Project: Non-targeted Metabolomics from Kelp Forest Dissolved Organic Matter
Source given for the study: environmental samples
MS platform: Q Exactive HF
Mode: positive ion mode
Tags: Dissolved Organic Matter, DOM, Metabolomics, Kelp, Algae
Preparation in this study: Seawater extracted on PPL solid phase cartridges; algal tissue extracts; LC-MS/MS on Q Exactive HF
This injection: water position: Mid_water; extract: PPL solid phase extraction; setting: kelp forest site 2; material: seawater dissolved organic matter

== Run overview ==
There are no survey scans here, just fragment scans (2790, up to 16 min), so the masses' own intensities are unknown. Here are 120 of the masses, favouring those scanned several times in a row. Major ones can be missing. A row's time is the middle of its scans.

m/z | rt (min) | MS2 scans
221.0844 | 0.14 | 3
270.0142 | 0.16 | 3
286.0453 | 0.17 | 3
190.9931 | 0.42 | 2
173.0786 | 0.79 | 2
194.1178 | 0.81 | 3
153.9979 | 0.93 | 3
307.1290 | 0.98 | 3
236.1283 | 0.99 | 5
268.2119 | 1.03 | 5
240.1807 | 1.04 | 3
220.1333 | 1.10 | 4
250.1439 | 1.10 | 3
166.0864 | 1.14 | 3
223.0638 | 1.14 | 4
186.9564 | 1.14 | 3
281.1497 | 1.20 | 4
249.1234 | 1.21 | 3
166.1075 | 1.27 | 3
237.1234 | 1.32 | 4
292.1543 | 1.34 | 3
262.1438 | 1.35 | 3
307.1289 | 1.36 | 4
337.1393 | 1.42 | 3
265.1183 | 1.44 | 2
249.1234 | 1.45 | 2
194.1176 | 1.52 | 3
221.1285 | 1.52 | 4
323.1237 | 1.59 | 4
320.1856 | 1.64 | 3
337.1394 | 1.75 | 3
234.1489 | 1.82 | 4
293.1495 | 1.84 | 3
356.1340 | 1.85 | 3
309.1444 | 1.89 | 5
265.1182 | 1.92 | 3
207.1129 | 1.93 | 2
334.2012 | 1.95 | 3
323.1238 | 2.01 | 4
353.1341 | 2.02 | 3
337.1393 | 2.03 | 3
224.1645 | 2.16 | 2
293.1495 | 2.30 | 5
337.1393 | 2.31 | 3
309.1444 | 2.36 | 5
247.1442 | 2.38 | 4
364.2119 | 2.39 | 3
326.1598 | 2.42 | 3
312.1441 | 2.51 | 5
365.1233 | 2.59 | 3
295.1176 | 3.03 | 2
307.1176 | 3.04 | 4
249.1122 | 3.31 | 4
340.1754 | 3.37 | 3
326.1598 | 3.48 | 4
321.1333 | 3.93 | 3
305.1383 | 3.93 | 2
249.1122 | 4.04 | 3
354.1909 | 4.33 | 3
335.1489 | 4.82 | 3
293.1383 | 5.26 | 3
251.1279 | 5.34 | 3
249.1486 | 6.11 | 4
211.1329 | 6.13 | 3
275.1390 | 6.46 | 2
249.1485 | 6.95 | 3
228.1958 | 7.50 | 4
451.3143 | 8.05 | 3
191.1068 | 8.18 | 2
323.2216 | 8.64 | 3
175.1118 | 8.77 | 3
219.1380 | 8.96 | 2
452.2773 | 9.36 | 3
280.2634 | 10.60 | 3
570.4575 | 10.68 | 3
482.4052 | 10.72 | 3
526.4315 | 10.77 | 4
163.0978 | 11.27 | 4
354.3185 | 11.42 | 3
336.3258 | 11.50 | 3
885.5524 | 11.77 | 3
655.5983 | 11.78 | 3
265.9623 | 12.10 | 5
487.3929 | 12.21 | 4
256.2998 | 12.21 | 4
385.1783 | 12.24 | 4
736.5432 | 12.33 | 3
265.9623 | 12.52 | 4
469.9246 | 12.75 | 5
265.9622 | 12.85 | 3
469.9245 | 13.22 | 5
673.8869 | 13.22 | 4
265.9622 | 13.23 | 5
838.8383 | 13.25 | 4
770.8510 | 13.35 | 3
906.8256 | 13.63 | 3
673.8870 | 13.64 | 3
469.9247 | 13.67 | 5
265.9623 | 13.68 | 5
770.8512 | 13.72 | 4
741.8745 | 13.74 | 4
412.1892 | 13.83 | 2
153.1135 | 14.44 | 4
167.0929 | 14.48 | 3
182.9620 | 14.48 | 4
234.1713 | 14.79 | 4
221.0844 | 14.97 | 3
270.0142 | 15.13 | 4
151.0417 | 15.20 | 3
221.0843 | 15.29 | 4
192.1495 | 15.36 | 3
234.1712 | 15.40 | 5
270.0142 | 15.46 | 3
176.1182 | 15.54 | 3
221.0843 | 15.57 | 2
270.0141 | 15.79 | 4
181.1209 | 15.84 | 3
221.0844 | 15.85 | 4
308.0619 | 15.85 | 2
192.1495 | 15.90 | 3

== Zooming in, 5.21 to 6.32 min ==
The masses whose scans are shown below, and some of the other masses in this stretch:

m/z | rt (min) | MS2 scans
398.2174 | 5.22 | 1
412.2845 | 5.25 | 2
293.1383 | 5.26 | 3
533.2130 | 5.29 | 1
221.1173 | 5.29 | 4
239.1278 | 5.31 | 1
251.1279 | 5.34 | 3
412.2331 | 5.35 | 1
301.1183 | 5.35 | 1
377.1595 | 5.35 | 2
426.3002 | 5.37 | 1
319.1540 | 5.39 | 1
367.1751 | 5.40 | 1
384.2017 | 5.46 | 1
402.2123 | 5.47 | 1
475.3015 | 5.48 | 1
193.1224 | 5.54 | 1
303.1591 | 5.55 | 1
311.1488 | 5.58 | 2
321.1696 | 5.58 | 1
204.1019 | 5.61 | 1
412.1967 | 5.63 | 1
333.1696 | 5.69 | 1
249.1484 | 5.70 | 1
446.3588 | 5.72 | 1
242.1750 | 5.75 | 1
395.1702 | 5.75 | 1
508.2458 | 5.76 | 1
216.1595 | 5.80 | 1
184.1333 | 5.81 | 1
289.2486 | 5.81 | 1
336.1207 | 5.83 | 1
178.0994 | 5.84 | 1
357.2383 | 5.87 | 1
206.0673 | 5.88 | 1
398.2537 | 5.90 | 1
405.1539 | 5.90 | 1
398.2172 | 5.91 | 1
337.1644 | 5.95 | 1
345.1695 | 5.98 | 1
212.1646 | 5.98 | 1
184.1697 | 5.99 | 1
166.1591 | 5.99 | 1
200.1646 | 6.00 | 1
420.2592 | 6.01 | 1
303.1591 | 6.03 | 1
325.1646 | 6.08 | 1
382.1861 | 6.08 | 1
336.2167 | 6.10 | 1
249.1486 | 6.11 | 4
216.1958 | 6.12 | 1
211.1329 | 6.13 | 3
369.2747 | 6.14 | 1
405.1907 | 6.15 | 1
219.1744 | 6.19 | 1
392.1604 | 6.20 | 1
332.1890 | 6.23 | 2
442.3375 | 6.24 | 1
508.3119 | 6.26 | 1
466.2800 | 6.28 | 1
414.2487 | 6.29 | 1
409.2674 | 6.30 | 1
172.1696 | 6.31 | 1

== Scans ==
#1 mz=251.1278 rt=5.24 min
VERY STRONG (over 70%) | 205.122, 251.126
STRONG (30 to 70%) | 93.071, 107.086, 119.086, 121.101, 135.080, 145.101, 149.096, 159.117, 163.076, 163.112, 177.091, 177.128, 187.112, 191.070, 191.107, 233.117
Losses from the precursor: CH2O2 to 205.122, C2H4O2 to 191.107, CH2O2 + H2O to 187.112, C2H2O3 to 177.128. Low-mass fragments fit 163.112 C11H15O+, 159.117 C12H15+, 149.096 C10H13O+, 145.101 C11H13+, 135.080 C9H11O+, 121.101 C9H13+, 119.086 C9H11+, 107.086 C8H11+. No formula scored well. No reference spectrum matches.

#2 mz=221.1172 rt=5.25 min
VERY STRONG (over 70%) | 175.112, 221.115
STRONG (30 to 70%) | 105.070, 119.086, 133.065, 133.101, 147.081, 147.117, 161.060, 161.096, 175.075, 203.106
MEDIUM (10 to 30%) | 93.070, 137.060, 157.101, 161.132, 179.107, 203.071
Losses from the precursor: CH2O2 to 175.112, C2H6O to 175.075, C2H4O2 to 161.096, C2H2O3 to 147.117. Low-mass fragments fit 147.117 C11H15+, 147.081 C10H11O+, 133.101 C10H13+, 133.065 C9H9O+, 119.086 C9H11+, 105.070 C8H9+, 93.070 C7H9+. No formula scored well. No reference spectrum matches.

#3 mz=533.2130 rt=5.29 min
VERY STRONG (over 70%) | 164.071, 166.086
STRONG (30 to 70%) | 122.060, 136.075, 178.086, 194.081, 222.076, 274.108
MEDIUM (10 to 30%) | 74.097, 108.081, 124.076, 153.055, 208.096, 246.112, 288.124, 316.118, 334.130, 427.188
Likely formula C26H32N2O10 ([M+H]+, ion C26H33N2O10+). Estimated probability 0.77. Class: Carboxylic acids and derivatives.
Chance of each structure for C26H32N2O10 [M+H]+: COC(=O)CN(CC(=O)OC)c1ccccc1OCCOc1ccccc1N(CC(=O)OC)CC(=O)OC (0.41) | not listed (0.59)
Peaks: 74.097 = C4H12N+ | 108.081 = C7H10N+ | 122.060 = C7H8NO+ | 124.076 = C7H10NO+ | 136.075 = C8H10NO+ | 153.055 = C8H9O3+ | 164.071 = C9H10NO2+ | 166.086 = C9H12NO2+ | 178.086 = C10H12NO2+ | 194.081 = C10H12NO3+ | 208.096 = C11H14NO3+ | 222.076 = C11H12NO4+ | 246.112 = C14H16NO3+ | 274.108 = C15H16NO4+ | 288.124 = C16H18NO4+ | 334.130 = C17H20NO6+ | 427.188 = C23H27N2O6+

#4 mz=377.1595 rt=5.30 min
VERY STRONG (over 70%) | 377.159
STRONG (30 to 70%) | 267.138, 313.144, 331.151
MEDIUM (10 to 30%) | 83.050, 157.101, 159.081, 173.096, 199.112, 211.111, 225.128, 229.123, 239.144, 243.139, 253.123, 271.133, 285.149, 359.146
Likely formula C20H24O7 ([M+H]+, ion C20H25O7+). Estimated probability 0.84.
Chance of each structure for C20H24O7 [M+H]+: Shinjudilactone, CC1=CC(=O)C(O)C2(C)C1CC1OC(=O)CC3C(C)C4(O)C(=O)OCC13C42 (0.06) | CC1C(=O)OC2CC34C5CC(C(C)(C)C)C36CC(=O)OC6OC4(C(=O)O5)C21 (0.06) | CC1CC23OC(=O)C4C5(O)OC(C)(CC5C)C(=O)C5=CC2C(O)C1(C)OC543 (0.05) | not listed (0.83)
Peaks: 83.050 = C5H7O+ | 157.101 = C12H13+ | 159.081 = C11H11O+ | 173.096 = C12H13O+ | 199.112 = C14H15O+ | 225.128 = C16H17O+ | 229.123 = C15H17O2+ | 239.144 = C17H19O+ | 243.139 = C16H19O2+ | 253.123 = C17H17O2+ | 267.138 = C18H19O2+ | 271.133 = C17H19O3+ | 285.149 = C18H21O3+ (C2H4O4 lost) | 313.144 = C19H21O4+ (CH2O2 + H2O lost) | 377.159 = C20H25O7+ (precursor)

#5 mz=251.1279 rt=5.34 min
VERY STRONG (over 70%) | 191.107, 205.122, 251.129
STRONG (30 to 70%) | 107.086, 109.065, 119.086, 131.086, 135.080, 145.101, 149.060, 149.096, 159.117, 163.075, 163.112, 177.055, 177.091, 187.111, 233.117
Likely formula C14H18O4 ([M+H]+, ion C14H19O4+). Estimated probability 0.86.
Peaks: 107.086 = C8H11+ | 109.065 = C7H9O+ | 119.086 = C9H11+ | 131.086 = C10H11+ | 135.080 = C9H11O+ | 145.101 = C11H13+ | 149.060 = C9H9O2+ | 149.096 = C10H13O+ | 159.117 = C12H15+ (C2H4O4 lost) | 163.075 = C10H11O2+ (C4H8O2 lost) | 163.112 = C11H15O+ (C3H4O3 lost) | 177.055 = C10H9O3+ (C4H10O lost) | 177.091 = C11H13O2+ (C3H6O2 lost) | 187.111 = C13H15O+ (CH2O2 + H2O lost) | 191.107 = C12H15O2+ (C2H4O2 lost) | 205.122 = C13H17O2+ (CH2O2 lost) | 251.129 = C14H19O4+ (precursor)

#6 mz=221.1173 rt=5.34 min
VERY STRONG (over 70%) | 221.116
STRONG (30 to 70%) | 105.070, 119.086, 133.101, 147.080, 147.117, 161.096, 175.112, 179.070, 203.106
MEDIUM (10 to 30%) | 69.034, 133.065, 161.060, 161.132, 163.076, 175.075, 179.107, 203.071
Losses from the precursor: C3H6 to 179.070, CH2O2 to 175.112, C2H4O2 to 161.096, C2H2O3 to 147.117. Low-mass fragments fit 147.117 C11H15+, 147.080 C10H11O+, 133.101 C10H13+, 133.065 C9H9O+, 119.086 C9H11+, 105.070 C8H9+, 69.034 C4H5O+. No formula scored well. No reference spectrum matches.

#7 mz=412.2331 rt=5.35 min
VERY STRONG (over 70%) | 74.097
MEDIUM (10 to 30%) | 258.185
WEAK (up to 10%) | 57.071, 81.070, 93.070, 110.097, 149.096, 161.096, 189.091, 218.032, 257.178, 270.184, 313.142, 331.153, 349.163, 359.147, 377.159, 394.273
Ion formula probably C21H34NO7+. Estimated probability 0.83.
Peaks: 57.071 = C4H9+ | 74.097 = C4H12N+ | 93.070 = C7H9+ | 110.097 = C7H12N+ | 258.185 = C17H24NO+

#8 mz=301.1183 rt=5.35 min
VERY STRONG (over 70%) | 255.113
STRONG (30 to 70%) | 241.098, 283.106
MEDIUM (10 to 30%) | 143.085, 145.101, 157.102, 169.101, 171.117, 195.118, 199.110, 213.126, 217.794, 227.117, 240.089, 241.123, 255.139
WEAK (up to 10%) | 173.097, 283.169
Ion formula C16H17N2O4+; adduct and structure open. Estimated probability 0.98.
Peaks: 143.085 = C11H11+ | 145.101 = C11H13+ | 157.102 = C12H13+ | 169.101 = C13H13+ | 171.117 = C13H15+ | 173.097 = C12H13O+ | 195.118 = C15H15+ | 240.089 = C14H12N2O2+• | 241.098 = C14H13N2O2+ (C2H4O2 lost) | 255.113 = C15H15N2O2+ (CH2O2 lost)

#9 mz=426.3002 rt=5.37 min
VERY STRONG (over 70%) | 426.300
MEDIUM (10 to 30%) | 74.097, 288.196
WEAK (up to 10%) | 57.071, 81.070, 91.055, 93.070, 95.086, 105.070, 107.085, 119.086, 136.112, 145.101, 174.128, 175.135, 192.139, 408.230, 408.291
Ion formula C27H40NO3+; adduct and structure open. Estimated probability 0.99.
Peaks: 57.071 = C4H9+ | 74.097 = C4H12N+ | 93.070 = C7H9+ | 145.101 = C11H13+ | 174.128 = C12H16N+ | 192.139 = C12H18NO+ | 288.196 = C18H26NO2+ | 408.291 = C27H38NO2+ (H2O lost) | 426.300 = C27H40NO3+ (precursor)

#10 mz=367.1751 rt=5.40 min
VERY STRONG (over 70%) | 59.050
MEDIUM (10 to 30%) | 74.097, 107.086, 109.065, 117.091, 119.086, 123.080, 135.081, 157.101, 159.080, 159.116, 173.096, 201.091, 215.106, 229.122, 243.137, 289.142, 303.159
Likely formula C19H26O7 ([M+H]+, ion C19H27O7+). Estimated probability 0.93.
Peaks: 59.050 = C3H7O+ | 107.086 = C8H11+ | 109.065 = C7H9O+ | 117.091 = C6H13O2+ | 119.086 = C9H11+ | 123.080 = C8H11O+ | 135.081 = C9H11O+ | 157.101 = C12H13+ | 159.080 = C11H11O+ | 159.116 = C12H15+ | 173.096 = C12H13O+ | 201.091 = C13H13O2+ | 215.106 = C14H15O2+ | 303.159 = C18H23O4+ (CH2O2 + H2O lost)

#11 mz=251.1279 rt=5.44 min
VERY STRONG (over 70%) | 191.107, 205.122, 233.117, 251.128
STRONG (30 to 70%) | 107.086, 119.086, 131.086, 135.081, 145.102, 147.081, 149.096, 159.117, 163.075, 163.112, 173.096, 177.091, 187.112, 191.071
Likely formula C14H18O4 ([M+H]+, ion C14H19O4+). Estimated probability 0.88.
Peaks: 107.086 = C8H11+ | 119.086 = C9H11+ | 131.086 = C10H11+ | 135.081 = C9H11O+ | 145.102 = C11H13+ | 147.081 = C10H11O+ | 149.096 = C10H13O+ | 159.117 = C12H15+ (C2H4O4 lost) | 163.075 = C10H11O2+ (C4H8O2 lost) | 163.112 = C11H15O+ (C3H4O3 lost) | 173.096 = C12H13O+ (C2H6O3 lost) | 177.091 = C11H13O2+ (C3H6O2 lost) | 187.112 = C13H15O+ (CH2O2 + H2O lost) | 191.071 = C11H11O3+ (C3H8O lost) | 191.107 = C12H15O2+ (C2H4O2 lost) | 205.122 = C13H17O2+ (CH2O2 lost) | 251.128 = C14H19O4+ (precursor)

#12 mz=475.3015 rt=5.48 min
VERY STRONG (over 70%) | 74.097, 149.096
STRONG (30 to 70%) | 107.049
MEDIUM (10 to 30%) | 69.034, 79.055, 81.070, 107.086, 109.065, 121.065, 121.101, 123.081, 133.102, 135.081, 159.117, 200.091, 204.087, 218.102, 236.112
Low-mass fragments fit 149.096 C10H13O+, 135.081 C9H11O+, 133.102 C10H13+, 123.081 C8H11O+, 121.101 C9H13+, 121.065 C8H9O+, 109.065 C7H9O+, 107.086 C8H11+, 107.049 C7H7O+, 81.070 C6H9+, 79.055 C6H7+, 74.097 C4H12N+. No formula scored well. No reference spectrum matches.

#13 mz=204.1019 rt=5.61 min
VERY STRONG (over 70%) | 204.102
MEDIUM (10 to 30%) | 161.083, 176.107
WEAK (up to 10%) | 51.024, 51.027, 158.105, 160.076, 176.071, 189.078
Ion formula C12H14NO2+; adduct and structure open. Estimated probability 1.00.
Peaks: 160.076 = C10H10NO+ (C2H4O lost) | 161.083 = C10H11NO+• | 176.071 = C10H10NO2+ (C2H4 lost) | 176.107 = C11H14NO+ (CO lost) | 204.102 = C12H14NO2+ (precursor)

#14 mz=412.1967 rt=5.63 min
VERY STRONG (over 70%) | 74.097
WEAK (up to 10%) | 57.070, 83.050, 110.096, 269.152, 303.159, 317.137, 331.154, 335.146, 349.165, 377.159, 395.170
Ion formula C20H30NO8+; adduct and structure open. Estimated probability 0.98.
Peaks: 57.070 = C4H9+ | 395.170 = C20H27O8+ (NH3 lost)

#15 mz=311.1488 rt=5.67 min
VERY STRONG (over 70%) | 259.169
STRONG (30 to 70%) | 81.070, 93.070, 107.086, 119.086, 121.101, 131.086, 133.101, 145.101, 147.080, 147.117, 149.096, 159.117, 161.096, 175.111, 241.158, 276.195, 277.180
Ion formula probably C16H23O6+. Estimated probability 0.82.
Peaks: 81.070 = C6H9+ | 93.070 = C7H9+ | 107.086 = C8H11+ | 119.086 = C9H11+ | 121.101 = C9H13+ | 131.086 = C10H11+ | 133.101 = C10H13+ | 145.101 = C11H13+ | 147.080 = C10H11O+ | 147.117 = C11H15+ | 149.096 = C10H13O+ | 159.117 = C12H15+ | 161.096 = C11H13O+ | 175.111 = C12H15O+

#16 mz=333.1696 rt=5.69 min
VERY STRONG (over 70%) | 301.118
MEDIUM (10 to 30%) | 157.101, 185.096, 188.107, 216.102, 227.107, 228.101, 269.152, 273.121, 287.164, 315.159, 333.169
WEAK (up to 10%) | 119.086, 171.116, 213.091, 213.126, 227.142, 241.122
Ion formula C19H25O5+; adduct and structure open. This scan alone may not settle the call. Some main peaks are unassigned, so the spectrum may be mixed.

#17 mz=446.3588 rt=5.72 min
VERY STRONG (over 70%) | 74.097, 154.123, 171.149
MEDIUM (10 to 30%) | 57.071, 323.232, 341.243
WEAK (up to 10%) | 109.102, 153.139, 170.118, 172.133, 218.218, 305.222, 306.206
Low-mass fragments fit 171.149 C9H19N2O+, 170.118 C9H16NO2+, 154.123 C9H16NO+, 109.102 C8H13+, 74.097 C4H12N+. Formula candidates: C23H48N3O5+ 0.45. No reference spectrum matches.

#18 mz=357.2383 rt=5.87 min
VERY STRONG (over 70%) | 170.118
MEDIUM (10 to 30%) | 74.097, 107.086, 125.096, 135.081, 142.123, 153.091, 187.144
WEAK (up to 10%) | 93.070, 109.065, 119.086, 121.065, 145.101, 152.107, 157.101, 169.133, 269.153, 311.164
Likely formula C18H32N2O5 ([M+H]+, ion C18H33N2O5+). This scan alone may not settle the call. Estimated probability 0.87.
Chance of each structure for C18H32N2O5 [M+H]+: NC(=O)CCCCCCCC(=O)NC(=O)CCCCCCCC(=O)O (in silico) (0.17) | not listed (0.83)
Peaks: 74.097 = C4H12N+ | 93.070 = C7H9+ | 107.086 = C8H11+ | 109.065 = C7H9O+ | 119.086 = C9H11+ | 121.065 = C8H9O+ | 125.096 = C8H13O+ | 135.081 = C9H11O+ | 142.123 = C8H16NO+ | 145.101 = C11H13+ | 152.107 = C9H14NO+ | 153.091 = C9H13O2+ | 157.101 = C12H13+ | 169.133 = C9H17N2O+ | 170.118 = C9H16NO2+ | 187.144 = C9H19N2O2+

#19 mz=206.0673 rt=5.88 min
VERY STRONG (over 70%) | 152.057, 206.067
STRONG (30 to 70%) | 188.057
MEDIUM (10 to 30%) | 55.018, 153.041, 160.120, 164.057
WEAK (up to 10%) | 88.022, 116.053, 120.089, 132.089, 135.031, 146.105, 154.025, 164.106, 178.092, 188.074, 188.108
Likely formula C8H7N5O2 ([M+H]+, ion C8H8N5O2+). Estimated probability 0.91.
Chance of each structure for C8H7N5O2 [M+H]+: N-(6-oxo-1,7-dihydropurin-2-yl)prop-2-enamide, C=CC(=O)Nc1nc2nc[nH]c2c(=O)[nH]1 (0.10) | 3-[(6-oxo-1,7-dihydropurin-2-yl)amino]prop-2-enal, O=CC=CNc1nc2nc[nH]c2c(=O)[nH]1 (0.04) | not listed (0.86)
Peaks: 55.018 = C3H3O+ | 135.031 = C5H3N4O+ (C3H5NO lost) | 152.057 = C5H6N5O+ (C3H2O lost) | 153.041 = C5H5N4O2+ (C3H3N lost) | 164.057 = C6H6N5O+ (C2H2O lost) | 188.057 = C8H6N5O+ (H2O lost) | 206.067 = C8H8N5O2+ (precursor)

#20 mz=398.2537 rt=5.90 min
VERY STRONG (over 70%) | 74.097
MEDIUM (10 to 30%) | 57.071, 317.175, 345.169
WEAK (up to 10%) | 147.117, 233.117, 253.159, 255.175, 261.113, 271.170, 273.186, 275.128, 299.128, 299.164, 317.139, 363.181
Formula candidates: C21H36NO6+ 0.57. Assuming C21H36NO6+: peaks explained: 299.164 C19H23O3+, 255.175 C18H23O+, 253.159 C18H21O+, 57.071 C4H9+. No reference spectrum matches.

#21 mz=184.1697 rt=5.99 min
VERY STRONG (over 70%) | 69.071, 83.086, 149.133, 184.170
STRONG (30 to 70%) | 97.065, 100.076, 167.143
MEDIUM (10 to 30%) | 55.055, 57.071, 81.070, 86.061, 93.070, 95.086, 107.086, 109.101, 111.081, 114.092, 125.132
Ion formula C11H22NO+; adduct and structure open. Estimated probability 0.99.
Peaks: 55.055 = C4H7+ | 57.071 = C4H9+ | 69.071 = C5H9+ | 81.070 = C6H9+ | 83.086 = C6H11+ | 86.061 = C4H8NO+ (C7H14 lost) | 93.070 = C7H9+ | 95.086 = C7H11+ (C4H11NO lost) | 97.065 = C6H9O+ (C5H13N lost) | 100.076 = C5H10NO+ (C6H12 lost) | 107.086 = C8H11+ | 109.101 = C8H13+ (C3H9NO lost) | 111.081 = C7H11O+ (C4H11N lost) | 114.092 = C6H12NO+ (C5H10 lost) | 125.132 = C9H17+ (C2H5NO lost) | 149.133 = C11H17+ (H2O + NH3 lost) | 167.143 = C11H19O+ (NH3 lost) | 184.170 = C11H22NO+ (precursor)

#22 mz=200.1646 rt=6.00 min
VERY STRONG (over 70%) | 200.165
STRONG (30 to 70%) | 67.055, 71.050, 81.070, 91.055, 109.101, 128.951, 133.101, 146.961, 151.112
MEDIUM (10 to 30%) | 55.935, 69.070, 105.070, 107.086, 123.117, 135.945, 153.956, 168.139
Ion formula C11H22NO2+; adduct and structure open. Estimated probability 1.00.
Peaks: 67.055 = C5H7+ | 69.070 = C5H9+ | 71.050 = C4H7O+ | 81.070 = C6H9+ | 91.055 = C7H7+ | 105.070 = C8H9+ | 107.086 = C8H11+ | 109.101 = C8H13+ (C3H9NO2 lost) | 123.117 = C9H15+ (C2H7NO2 lost) | 133.101 = C10H13+ | 151.112 = C10H15O+ | 168.139 = C10H18NO+ (CH4O lost) | 200.165 = C11H22NO2+ (precursor)

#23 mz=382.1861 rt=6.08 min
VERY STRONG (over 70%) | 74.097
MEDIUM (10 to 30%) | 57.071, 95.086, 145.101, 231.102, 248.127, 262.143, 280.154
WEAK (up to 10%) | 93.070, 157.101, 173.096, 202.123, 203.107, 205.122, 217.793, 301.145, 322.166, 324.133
Ion formula C19H28NO7+; adduct and structure open. Estimated probability 0.93.
Peaks: 57.071 = C4H9+ | 74.097 = C4H12N+ | 93.070 = C7H9+ | 95.086 = C7H11+ | 145.101 = C11H13+ | 157.101 = C12H13+ | 173.096 = C12H13O+ | 202.123 = C13H16NO+ | 203.107 = C13H15O2+ | 205.122 = C13H17O2+ | 231.102 = C14H15O3+ | 301.145 = C18H21O4+ | 322.166 = C17H24NO5+ (C2H4O2 lost)

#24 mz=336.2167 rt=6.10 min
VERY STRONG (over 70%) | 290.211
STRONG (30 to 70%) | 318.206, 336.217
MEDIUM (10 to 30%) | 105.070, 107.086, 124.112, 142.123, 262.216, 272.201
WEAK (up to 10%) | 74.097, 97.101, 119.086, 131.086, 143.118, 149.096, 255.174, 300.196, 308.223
Ion formula C19H30NO4+; adduct and structure open. Estimated probability 1.00.
Peaks: 74.097 = C4H12N+ | 97.101 = C7H13+ | 105.070 = C8H9+ | 107.086 = C8H11+ | 119.086 = C9H11+ | 124.112 = C8H14N+ | 131.086 = C10H11+ | 142.123 = C8H16NO+ | 149.096 = C10H13O+ | 272.201 = C18H26NO+ (CH2O2 + H2O lost) | 290.211 = C18H28NO2+ (CH2O2 lost) | 300.196 = C19H26NO2+ (2 H2O lost) | 308.223 = C18H30NO3+ (CO lost) | 318.206 = C19H28NO3+ (H2O lost) | 336.217 = C19H30NO4+ (precursor)

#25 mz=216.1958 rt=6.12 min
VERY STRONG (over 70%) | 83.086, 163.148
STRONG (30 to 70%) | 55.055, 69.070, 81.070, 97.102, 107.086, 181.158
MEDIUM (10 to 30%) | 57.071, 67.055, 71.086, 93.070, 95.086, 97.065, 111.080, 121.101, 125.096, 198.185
Ion formula C12H26NO2+; adduct and structure open. Estimated probability 1.00. Class: Fatty Acyls.
Peaks: 55.055 = C4H7+ | 57.071 = C4H9+ | 67.055 = C5H7+ | 69.070 = C5H9+ | 71.086 = C5H11+ | 81.070 = C6H9+ | 83.086 = C6H11+ | 93.070 = C7H9+ | 95.086 = C7H11+ | 97.065 = C6H9O+ | 97.102 = C7H13+ | 107.086 = C8H11+ | 111.080 = C7H11O+ | 121.101 = C9H13+ | 163.148 = C12H19+ (2 H2O + NH3 lost) | 181.158 = C12H21O+ (H2O + NH3 lost) | 198.185 = C12H24NO+ (H2O lost)

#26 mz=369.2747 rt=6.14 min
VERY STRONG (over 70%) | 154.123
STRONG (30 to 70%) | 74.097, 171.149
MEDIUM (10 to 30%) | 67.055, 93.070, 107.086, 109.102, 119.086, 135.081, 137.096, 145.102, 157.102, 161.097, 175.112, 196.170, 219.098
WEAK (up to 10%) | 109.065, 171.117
Ion formula probably C20H37N2O4+. Estimated probability 0.51.
Chance of each structure for C20H36N2O4 [M+H]+: NCC1(CC(=O)OCCOC(=O)CC2(CN)CCCCC2)CCCCC1 (0.10) | not listed (0.90)
Peaks: 67.055 = C5H7+ | 74.097 = C4H12N+ | 93.070 = C7H9+ | 107.086 = C8H11+ | 109.065 = C7H9O+ | 109.102 = C8H13+ | 119.086 = C9H11+ | 135.081 = C9H11O+ | 137.096 = C9H13O+ | 145.102 = C11H13+ | 154.123 = C9H16NO+ | 157.102 = C12H13+ | 161.097 = C11H13O+ | 171.117 = C13H15+ | 171.149 = C9H19N2O+ | 175.112 = C12H15O+ | 196.170 = C12H22NO+

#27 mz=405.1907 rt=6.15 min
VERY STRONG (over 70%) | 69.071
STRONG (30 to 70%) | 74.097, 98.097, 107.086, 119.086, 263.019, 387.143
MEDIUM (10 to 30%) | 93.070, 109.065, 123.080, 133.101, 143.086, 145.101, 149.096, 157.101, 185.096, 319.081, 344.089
Likely formula C22H28O7 ([M+H]+, ion C22H29O7+). Estimated probability 0.92.
Peaks: 69.071 = C5H9+ | 93.070 = C7H9+ | 107.086 = C8H11+ | 109.065 = C7H9O+ | 119.086 = C9H11+ | 123.080 = C8H11O+ | 133.101 = C10H13+ | 143.086 = C11H11+ | 145.101 = C11H13+ | 149.096 = C10H13O+ | 157.101 = C12H13+ | 185.096 = C13H13O+ | 263.019 = C12H7O7+

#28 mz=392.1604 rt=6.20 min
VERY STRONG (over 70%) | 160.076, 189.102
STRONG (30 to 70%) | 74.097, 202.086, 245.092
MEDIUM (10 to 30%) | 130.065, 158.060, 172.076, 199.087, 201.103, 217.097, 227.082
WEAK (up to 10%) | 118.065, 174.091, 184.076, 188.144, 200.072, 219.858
Likely formula C22H21N3O4 ([M+H]+, ion C22H22N3O4+). Estimated probability 0.94.
Chance of each structure for C22H21N3O4 [M+H]+: N#CCCOc1ccc(C2OC(c3c[nH]c4ccccc34)C(=O)NC2CO)cc1 (0.23) | N#CCCOc1ccc(C(O)C2COC(c3c[nH]c4ccccc34)C(=O)N2)cc1 (0.13) | not listed (0.64)
Peaks: 74.097 = C4H12N+ | 118.065 = C8H8N+ | 130.065 = C9H8N+ | 158.060 = C10H8NO+ | 160.076 = C10H10NO+ | 172.076 = C11H10NO+ | 174.091 = C11H12NO+ | 184.076 = C12H10NO+ | 189.102 = C11H13N2O+ | 199.087 = C12H11N2O+ | 200.072 = C12H10NO2+ | 201.103 = C12H13N2O+ | 202.086 = C12H12NO2+ | 217.097 = C12H13N2O2+ | 227.082 = C13H11N2O2+ | 245.092 = C13H13N2O3+

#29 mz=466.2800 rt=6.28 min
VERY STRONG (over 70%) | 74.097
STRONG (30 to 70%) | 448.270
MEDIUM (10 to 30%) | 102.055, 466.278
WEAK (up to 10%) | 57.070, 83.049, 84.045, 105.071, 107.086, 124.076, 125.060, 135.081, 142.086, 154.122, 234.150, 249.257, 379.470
Ion formula probably C25H40NO7+. Estimated probability 0.67.
Peaks: 57.070 = C4H9+ | 74.097 = C4H12N+ | 84.045 = C4H6NO+ | 102.055 = C4H8NO2+ | 124.076 = C7H10NO+ | 234.150 = C14H20NO2+ | 448.270 = C25H38NO6+ (H2O lost) | 466.278 = C25H40NO7+ (precursor)

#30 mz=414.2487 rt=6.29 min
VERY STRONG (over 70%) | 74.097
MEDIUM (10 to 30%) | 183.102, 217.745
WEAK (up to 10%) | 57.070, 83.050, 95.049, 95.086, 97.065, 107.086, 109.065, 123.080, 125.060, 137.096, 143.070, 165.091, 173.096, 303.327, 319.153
Ion formula C21H36NO7+; adduct and structure open. Estimated probability 0.99.
Peaks: 57.070 = C4H9+ | 74.097 = C4H12N+ | 83.050 = C5H7O+ | 95.049 = C6H7O+ | 95.086 = C7H11+ | 97.065 = C6H9O+ | 107.086 = C8H11+ | 109.065 = C7H9O+ | 123.080 = C8H11O+ | 125.060 = C7H9O2+ | 137.096 = C9H13O+ | 143.070 = C7H11O3+ | 165.091 = C10H13O2+ | 173.096 = C12H13O+ | 183.102 = C10H15O3+

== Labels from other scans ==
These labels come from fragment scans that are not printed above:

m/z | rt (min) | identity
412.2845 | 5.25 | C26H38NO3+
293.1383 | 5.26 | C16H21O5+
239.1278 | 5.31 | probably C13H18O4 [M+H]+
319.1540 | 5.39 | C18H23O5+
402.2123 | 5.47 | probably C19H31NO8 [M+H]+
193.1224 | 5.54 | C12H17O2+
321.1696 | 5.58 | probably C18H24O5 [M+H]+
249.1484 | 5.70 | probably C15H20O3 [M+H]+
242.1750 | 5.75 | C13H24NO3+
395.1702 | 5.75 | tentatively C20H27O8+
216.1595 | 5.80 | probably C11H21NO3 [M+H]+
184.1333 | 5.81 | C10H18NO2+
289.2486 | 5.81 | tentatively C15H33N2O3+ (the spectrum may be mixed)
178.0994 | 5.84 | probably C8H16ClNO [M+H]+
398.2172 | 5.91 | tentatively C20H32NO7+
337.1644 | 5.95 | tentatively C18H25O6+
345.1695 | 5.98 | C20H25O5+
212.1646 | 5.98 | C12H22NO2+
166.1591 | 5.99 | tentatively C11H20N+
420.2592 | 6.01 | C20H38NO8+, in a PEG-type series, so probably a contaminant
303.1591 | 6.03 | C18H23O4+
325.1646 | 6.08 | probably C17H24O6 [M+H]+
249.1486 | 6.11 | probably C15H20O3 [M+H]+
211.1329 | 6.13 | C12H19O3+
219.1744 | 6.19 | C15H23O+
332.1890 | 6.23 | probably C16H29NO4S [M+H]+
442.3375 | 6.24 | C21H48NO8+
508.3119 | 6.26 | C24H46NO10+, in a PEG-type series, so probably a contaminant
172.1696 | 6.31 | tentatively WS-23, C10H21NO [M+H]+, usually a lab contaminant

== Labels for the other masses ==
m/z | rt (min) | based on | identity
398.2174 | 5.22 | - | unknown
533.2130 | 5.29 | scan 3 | probably C26H32N2O10 [M+H]+
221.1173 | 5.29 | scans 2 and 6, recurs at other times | unknown (perhaps background, or a peak's tail)
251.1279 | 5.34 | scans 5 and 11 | probably C14H18O4 [M+H]+
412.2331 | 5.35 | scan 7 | tentatively C21H34NO7+
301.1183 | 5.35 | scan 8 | C16H17N2O4+
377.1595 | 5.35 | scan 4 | probably C20H24O7 [M+H]+
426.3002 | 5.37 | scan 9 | C27H40NO3+
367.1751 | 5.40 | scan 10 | probably C19H26O7 [M+H]+
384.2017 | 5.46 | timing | probably [M+NH4]+ of the molecule that gives 367.1751 (C19H26O7)
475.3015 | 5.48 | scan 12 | unknown
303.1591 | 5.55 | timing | probably [M+H-H2O]+ of the molecule that gives 321.1696 (C18H24O5)
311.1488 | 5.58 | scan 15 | tentatively C16H23O6+
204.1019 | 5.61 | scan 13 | C12H14NO2+
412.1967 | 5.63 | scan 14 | C20H30NO8+
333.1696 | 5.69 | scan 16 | probably C19H25O5+ (the spectrum may be mixed)
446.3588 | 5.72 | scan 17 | unknown
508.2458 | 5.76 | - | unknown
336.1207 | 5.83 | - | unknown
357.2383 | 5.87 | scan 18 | probably C18H32N2O5 [M+H]+
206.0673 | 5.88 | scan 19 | probably C8H7N5O2 [M+H]+
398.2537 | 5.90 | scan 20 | unknown
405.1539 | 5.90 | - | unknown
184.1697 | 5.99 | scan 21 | C11H22NO+
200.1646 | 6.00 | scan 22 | C11H22NO2+
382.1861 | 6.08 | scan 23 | C19H28NO7+
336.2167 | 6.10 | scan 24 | C19H30NO4+
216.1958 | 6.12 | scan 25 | C12H26NO2+
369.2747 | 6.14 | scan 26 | tentatively C20H37N2O4+
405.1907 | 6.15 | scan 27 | probably C22H28O7 [M+H]+
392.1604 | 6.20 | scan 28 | probably C22H21N3O4 [M+H]+
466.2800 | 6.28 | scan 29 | tentatively C25H40NO7+
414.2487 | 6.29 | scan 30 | C21H36NO7+
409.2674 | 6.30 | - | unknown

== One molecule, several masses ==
- At 5.40 min, 2 masses probably come from one molecule, C19H26O7: 367.1751 [M+H]+ and 384.2017 [M+NH4]+.
- At 5.58 min, 2 masses probably come from one molecule, C18H24O5: 321.1696 [M+H]+ and 303.1591 [M+H-H2O]+.